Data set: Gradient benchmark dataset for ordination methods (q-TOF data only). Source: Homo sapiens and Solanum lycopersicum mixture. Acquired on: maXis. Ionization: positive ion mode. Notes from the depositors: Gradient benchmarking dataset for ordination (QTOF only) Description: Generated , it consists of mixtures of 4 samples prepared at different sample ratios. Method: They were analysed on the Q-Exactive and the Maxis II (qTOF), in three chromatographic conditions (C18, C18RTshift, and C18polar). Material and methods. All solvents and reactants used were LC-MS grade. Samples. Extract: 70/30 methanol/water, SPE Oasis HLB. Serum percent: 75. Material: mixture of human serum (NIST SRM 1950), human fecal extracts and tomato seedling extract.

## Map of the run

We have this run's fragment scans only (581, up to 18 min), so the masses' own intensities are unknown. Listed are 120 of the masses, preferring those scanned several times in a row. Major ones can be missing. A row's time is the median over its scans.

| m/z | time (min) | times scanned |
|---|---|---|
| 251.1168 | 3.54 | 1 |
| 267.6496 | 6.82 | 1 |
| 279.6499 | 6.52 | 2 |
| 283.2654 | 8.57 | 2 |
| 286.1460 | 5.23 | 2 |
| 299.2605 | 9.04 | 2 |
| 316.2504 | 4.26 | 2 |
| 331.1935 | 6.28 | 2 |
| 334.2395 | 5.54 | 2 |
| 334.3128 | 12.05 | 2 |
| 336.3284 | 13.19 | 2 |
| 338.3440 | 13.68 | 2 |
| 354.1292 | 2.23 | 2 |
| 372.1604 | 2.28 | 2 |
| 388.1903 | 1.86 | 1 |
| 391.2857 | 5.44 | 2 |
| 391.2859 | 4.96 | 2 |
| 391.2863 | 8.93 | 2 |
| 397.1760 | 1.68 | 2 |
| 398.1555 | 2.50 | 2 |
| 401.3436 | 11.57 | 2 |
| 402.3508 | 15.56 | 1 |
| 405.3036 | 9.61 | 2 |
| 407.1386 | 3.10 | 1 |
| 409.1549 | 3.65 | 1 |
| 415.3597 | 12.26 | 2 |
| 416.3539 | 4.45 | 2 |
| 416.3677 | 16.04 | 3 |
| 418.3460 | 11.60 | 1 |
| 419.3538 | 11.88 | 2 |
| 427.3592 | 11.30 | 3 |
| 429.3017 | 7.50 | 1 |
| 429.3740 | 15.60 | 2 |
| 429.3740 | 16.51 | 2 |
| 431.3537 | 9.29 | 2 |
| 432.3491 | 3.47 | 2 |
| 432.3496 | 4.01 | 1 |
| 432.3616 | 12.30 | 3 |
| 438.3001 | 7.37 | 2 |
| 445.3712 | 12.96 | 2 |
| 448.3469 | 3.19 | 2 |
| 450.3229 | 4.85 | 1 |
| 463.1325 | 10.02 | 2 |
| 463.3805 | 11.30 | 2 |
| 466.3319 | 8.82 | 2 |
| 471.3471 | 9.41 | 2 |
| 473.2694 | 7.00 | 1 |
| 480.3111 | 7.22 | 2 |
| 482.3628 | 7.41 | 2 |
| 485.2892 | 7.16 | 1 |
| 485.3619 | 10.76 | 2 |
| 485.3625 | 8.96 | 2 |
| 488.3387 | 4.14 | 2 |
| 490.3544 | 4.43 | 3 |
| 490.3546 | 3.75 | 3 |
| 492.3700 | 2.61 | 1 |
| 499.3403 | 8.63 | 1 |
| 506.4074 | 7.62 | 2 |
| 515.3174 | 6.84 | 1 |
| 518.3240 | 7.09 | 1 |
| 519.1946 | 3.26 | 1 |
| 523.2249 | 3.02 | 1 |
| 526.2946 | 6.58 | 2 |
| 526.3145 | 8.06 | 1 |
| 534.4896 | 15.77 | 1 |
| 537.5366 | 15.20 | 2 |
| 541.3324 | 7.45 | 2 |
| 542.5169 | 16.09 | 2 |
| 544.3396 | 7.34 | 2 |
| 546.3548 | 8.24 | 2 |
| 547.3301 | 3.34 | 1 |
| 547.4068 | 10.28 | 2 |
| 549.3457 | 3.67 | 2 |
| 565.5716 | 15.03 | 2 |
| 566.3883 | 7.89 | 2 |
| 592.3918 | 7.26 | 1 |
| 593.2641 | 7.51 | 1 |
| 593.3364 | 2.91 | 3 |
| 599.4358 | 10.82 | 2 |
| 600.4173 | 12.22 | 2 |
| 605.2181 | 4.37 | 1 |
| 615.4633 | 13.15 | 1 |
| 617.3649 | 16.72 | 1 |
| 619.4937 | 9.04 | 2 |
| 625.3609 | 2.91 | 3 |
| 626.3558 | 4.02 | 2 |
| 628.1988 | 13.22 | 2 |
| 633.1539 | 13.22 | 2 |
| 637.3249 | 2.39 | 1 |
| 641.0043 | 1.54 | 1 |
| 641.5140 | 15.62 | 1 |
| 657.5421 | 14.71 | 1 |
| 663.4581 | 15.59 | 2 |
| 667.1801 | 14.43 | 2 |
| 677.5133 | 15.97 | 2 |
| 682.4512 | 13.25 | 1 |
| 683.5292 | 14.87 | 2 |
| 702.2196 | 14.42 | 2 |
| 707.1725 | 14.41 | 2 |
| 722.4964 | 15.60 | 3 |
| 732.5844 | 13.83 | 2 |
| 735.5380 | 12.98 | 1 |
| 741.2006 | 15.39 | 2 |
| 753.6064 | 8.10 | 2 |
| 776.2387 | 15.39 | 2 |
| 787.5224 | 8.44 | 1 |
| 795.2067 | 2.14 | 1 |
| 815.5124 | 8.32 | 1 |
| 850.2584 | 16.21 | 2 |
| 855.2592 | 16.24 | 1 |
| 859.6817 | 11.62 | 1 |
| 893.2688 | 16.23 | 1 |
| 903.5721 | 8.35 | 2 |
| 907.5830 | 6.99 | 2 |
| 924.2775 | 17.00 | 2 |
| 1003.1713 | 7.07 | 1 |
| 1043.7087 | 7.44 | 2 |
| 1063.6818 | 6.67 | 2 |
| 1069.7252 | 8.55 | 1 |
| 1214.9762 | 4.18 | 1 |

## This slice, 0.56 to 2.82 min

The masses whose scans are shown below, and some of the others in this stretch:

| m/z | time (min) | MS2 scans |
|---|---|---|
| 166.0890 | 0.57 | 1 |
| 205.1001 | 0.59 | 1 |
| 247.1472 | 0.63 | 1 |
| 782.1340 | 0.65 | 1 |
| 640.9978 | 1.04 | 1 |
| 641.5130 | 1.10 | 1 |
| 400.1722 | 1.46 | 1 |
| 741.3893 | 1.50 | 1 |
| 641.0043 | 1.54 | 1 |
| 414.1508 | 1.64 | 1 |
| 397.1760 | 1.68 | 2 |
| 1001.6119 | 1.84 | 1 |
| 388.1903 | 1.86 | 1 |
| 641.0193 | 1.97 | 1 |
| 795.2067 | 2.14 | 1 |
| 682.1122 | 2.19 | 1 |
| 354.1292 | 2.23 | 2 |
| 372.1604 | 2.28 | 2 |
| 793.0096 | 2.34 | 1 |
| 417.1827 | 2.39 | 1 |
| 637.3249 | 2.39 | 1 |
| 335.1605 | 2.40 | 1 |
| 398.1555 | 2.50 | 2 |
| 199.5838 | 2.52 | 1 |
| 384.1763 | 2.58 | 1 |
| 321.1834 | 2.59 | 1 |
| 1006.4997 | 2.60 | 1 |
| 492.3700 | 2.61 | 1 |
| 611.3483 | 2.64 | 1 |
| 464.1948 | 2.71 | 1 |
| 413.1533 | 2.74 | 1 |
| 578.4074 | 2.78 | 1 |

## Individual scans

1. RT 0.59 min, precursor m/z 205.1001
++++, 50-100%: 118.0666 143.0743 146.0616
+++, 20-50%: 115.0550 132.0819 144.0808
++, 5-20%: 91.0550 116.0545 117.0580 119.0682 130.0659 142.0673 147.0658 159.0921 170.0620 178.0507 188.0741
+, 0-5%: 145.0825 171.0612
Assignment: Ion formula C11H13N2O2+; adduct and structure open. Likely class: Indoles and derivatives.
Peak formulas, by exact mass: 170.0620 C11H8NO+ | 159.0921 C10H11N2+ | 146.0616 C9H8NO+ | 144.0808 C10H10N+ | 143.0743 C10H9N+• | 132.0819 C9H10N+ | 130.0659 C9H8N+ | 118.0666 C8H8N+ | 117.0580 C8H7N+• | 115.0550 C9H7+ | 91.0550 C7H7+
Structure candidates for C11H12N2O2 [M+H]+, most likely first: 0.23 Tryptophan, NC(Cc1c[nH]c2ccccc12)C(=O)O | 0.77 none of these

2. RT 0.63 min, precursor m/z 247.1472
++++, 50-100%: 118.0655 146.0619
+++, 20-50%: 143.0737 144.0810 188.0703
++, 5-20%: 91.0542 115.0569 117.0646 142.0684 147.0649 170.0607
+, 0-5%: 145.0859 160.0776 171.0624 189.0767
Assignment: By mass alone: 91.0542 C7H7+.

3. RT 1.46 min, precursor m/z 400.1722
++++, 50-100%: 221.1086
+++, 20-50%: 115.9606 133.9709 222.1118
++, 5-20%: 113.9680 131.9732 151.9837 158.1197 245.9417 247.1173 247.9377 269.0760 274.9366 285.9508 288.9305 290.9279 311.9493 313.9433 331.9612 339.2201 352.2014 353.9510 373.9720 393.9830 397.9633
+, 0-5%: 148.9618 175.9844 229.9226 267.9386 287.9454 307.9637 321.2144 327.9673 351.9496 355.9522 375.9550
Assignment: Likely Quetiapine Sulfoxide, [O-][S+]1c2ccccc2N=C(N2CCN(CCOCCO)CC2)c2ccccc21 or a close isomer (C21H25N3O3S, [M+H]+). Likely class: Benzothiazepines.
Peak formulas, by exact mass: 269.0760 C15H13N2OS+ | 247.1173 C15H19OS+ | 221.1086 C15H13N2+
Structure candidates for C21H25N3O3S [M+H]+, most likely first: 0.44 Quetiapine Sulfoxide, [O-][S+]1c2ccccc2N=C(N2CCN(CCOCCO)CC2)c2ccccc21 | 0.07 [O-][N+]1(CCOCCO)CCN(C2=Nc3ccccc3Sc3ccccc32)CC1 | 0.49 none of these

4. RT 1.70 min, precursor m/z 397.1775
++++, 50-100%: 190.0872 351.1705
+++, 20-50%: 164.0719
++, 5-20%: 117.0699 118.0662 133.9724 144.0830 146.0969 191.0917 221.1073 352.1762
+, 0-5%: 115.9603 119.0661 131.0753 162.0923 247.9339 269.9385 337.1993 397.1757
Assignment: Benazeprilat, O=C(O)CN1C(=O)C(NC(CCc2ccccc2)C(=O)O)CCc2ccccc21 or a close isomer (C22H24N2O5, [M+H]+). This scan alone may not settle the call.
Peak formulas, by exact mass: 397.1757 precursor | 190.0872 C11H12NO2+ | 164.0719 C9H10NO2+ | 146.0969 C10H12N+ | 118.0662 C8H8N+ | 117.0699 C9H9+

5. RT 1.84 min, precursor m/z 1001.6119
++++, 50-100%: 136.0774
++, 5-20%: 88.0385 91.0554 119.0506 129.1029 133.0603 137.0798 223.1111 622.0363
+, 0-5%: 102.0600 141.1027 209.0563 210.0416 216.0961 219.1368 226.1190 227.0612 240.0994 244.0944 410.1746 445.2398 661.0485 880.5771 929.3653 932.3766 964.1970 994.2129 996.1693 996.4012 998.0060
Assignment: By mass alone: 136.0774 C8H10NO+, 91.0554 C7H7+. Commonly read as 136.0774 (tyrosine immonium), though other structures fit.

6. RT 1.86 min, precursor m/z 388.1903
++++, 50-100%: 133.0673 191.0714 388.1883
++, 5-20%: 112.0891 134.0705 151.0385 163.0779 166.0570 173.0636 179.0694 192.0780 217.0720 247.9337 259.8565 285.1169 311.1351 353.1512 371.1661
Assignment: Best ion formula, uncertain: C20H26N3O5+. This scan alone may not settle the call.
Peak formulas, by exact mass: 388.1883 precursor | 353.1512 C20H21N2O4+ | 192.0780 C9H10N3O2+ | 191.0714 C11H11O3+ | 179.0694 C8H9N3O2+•

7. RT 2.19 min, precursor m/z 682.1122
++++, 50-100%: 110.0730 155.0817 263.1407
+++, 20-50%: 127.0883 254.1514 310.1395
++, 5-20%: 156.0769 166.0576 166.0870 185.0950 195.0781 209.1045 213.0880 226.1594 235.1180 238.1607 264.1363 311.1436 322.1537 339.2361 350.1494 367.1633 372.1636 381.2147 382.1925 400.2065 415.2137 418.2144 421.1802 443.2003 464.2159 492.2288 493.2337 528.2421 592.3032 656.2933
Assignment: By mass alone: 156.0769 C6H10N3O2+, 127.0883 C6H11N2O+.

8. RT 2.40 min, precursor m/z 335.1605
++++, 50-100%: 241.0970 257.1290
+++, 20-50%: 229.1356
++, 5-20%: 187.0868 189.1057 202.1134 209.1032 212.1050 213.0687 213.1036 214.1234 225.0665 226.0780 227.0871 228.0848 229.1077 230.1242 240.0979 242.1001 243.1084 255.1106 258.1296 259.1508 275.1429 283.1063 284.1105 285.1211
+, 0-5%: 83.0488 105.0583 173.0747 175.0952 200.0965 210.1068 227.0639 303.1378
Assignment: Likely formula C17H22N2O5 ([M+H]+, ion C17H23N2O5+).
Peak formulas, by exact mass: 257.1290 C15H17N2O2+ | 255.1106 C12H17NO5+• | 241.0970 C11H15NO5+• | 229.1356 C14H17N2O+ | 229.1077 C11H17O5+ | 214.1234 C14H16NO+ | 213.1036 C13H13N2O+ | 187.0868 C11H11N2O+ | 83.0488 C5H7O+

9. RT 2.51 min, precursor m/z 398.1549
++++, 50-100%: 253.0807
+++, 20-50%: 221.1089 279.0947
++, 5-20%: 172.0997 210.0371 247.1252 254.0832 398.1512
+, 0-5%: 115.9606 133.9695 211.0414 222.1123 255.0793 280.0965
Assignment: Likely O=C(O)COCCN1CCN(C2=Nc3ccccc3Sc3ccccc32)CC1 (C21H23N3O3S, [M+H]+). Likely class: Benzothiazepines.
Peak formulas, by exact mass: 279.0947 C20H11N2+ | 255.0793 C14H11N2O3+ | 253.0807 C15H13N2S+ | 247.1252 C17H15N2+ | 221.1089 C15H13N2+ | 210.0371 C10H10O3S+•
Structure candidates for C21H23N3O3S [M+H]+, most likely first: 0.73 O=C(O)COCCN1CCN(C2=Nc3ccccc3Sc3ccccc32)CC1 | 0.27 none of these

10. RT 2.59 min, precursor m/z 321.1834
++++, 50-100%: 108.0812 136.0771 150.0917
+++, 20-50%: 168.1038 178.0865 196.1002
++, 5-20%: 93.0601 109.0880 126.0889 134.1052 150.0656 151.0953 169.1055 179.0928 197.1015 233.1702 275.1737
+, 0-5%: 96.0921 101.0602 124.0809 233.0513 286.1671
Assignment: Likely formula C17H24N2O4 ([M+H]+, ion C17H25N2O4+).
Peak formulas, by exact mass: 178.0865 C10H12NO2+ | 168.1038 C9H14NO2+ | 150.0917 C9H12NO+ | 136.0771 C8H10NO+ | 108.0812 C7H10N+ | 101.0602 C5H9O2+

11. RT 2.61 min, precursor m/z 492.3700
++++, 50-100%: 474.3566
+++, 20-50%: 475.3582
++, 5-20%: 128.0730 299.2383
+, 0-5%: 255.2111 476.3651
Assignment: Best ion formula, uncertain: C29H50NO5+. This ion alone may not settle the call.

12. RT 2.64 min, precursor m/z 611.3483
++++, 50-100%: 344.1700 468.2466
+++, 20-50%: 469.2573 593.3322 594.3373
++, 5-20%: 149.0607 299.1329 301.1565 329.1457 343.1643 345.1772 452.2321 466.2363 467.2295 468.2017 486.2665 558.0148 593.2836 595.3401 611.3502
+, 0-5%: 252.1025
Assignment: Likely formula C33H46N4O7 ([M+H]+, ion C33H47N4O7+). Likely class: Tetrapyrroles and derivatives. This scan alone may not settle the call.
Peak formulas, by exact mass: 611.3502 precursor | 486.2665 C31H36NO4+ | 468.2466 C30H32N2O3+• | 467.2295 C25H31N4O5+ | 466.2363 C26H32N3O5+ | 344.1700 C14H24N4O6+• | 343.1643 C14H23N4O6+ | 301.1565 C17H21N2O3+ | 149.0607 C9H9O2+

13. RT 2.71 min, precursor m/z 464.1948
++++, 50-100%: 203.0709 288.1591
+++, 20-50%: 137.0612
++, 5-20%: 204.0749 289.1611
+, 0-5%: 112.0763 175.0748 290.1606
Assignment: Ion formula C23H30NO9+; adduct and structure open. Likely class: Organooxygen compounds.
Peak formulas, by exact mass: 203.0709 C12H11O3+ | 137.0612 C8H9O2+

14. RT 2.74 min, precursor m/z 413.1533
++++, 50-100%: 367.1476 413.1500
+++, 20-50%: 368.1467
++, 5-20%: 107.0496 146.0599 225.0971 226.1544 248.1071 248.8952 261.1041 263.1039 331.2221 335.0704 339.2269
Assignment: Likely formula C25H20N2O4 ([M+H]+, ion C25H21N2O4+).
Peak formulas, by exact mass: 413.1500 precursor | 367.1476 C24H19N2O2+ | 263.1039 C13H15N2O4+ | 261.1041 C17H13N2O+ | 107.0496 C7H7O+

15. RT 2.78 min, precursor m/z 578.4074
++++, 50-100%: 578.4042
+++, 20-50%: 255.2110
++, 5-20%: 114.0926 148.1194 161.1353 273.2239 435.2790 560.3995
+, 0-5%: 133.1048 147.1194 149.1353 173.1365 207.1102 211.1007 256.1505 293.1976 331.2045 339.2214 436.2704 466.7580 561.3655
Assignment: Losses from the precursor: H2O to 560.3995. By mass alone: 114.0926 C6H12NO+.

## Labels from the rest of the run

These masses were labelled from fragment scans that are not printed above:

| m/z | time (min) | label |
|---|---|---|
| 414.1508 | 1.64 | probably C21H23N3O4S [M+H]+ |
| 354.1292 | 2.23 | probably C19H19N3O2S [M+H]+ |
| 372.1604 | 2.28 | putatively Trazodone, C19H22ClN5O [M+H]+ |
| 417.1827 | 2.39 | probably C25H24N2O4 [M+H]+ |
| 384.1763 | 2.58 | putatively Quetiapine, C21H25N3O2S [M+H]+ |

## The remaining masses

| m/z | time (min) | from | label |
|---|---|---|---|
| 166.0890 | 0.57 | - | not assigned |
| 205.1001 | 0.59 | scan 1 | C11H13N2O2+ |
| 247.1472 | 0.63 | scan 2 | not assigned |
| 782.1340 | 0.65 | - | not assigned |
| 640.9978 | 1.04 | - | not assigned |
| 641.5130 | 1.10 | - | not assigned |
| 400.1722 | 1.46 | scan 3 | likely Quetiapine Sulfoxide or an isomer, C21H25N3O3S [M+H]+ |
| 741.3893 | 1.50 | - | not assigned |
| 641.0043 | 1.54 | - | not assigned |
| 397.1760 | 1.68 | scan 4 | likely Benazeprilat or an isomer, C22H24N2O5 [M+H]+ |
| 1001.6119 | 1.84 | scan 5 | not assigned |
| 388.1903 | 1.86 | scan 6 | tentatively C20H26N3O5+ |
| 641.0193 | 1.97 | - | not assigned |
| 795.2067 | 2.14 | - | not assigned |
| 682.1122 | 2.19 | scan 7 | not assigned |
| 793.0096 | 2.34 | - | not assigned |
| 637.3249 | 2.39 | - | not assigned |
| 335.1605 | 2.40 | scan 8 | probably C17H22N2O5 [M+H]+ |
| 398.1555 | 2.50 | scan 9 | likely O=C(O)COCCN1CCN(C2=Nc3ccccc3Sc3ccccc32)CC1, C21H23N3O3S [M+H]+ |
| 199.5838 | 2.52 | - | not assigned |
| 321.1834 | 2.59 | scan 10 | probably C17H24N2O4 [M+H]+ |
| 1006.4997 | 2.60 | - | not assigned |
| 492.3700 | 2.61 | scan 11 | tentatively C29H50NO5+ |
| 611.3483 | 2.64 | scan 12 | probably C33H46N4O7 [M+H]+ |
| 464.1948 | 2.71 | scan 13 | C23H30NO9+ |
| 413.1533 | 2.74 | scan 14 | probably C25H20N2O4 [M+H]+ |
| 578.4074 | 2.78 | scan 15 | not assigned |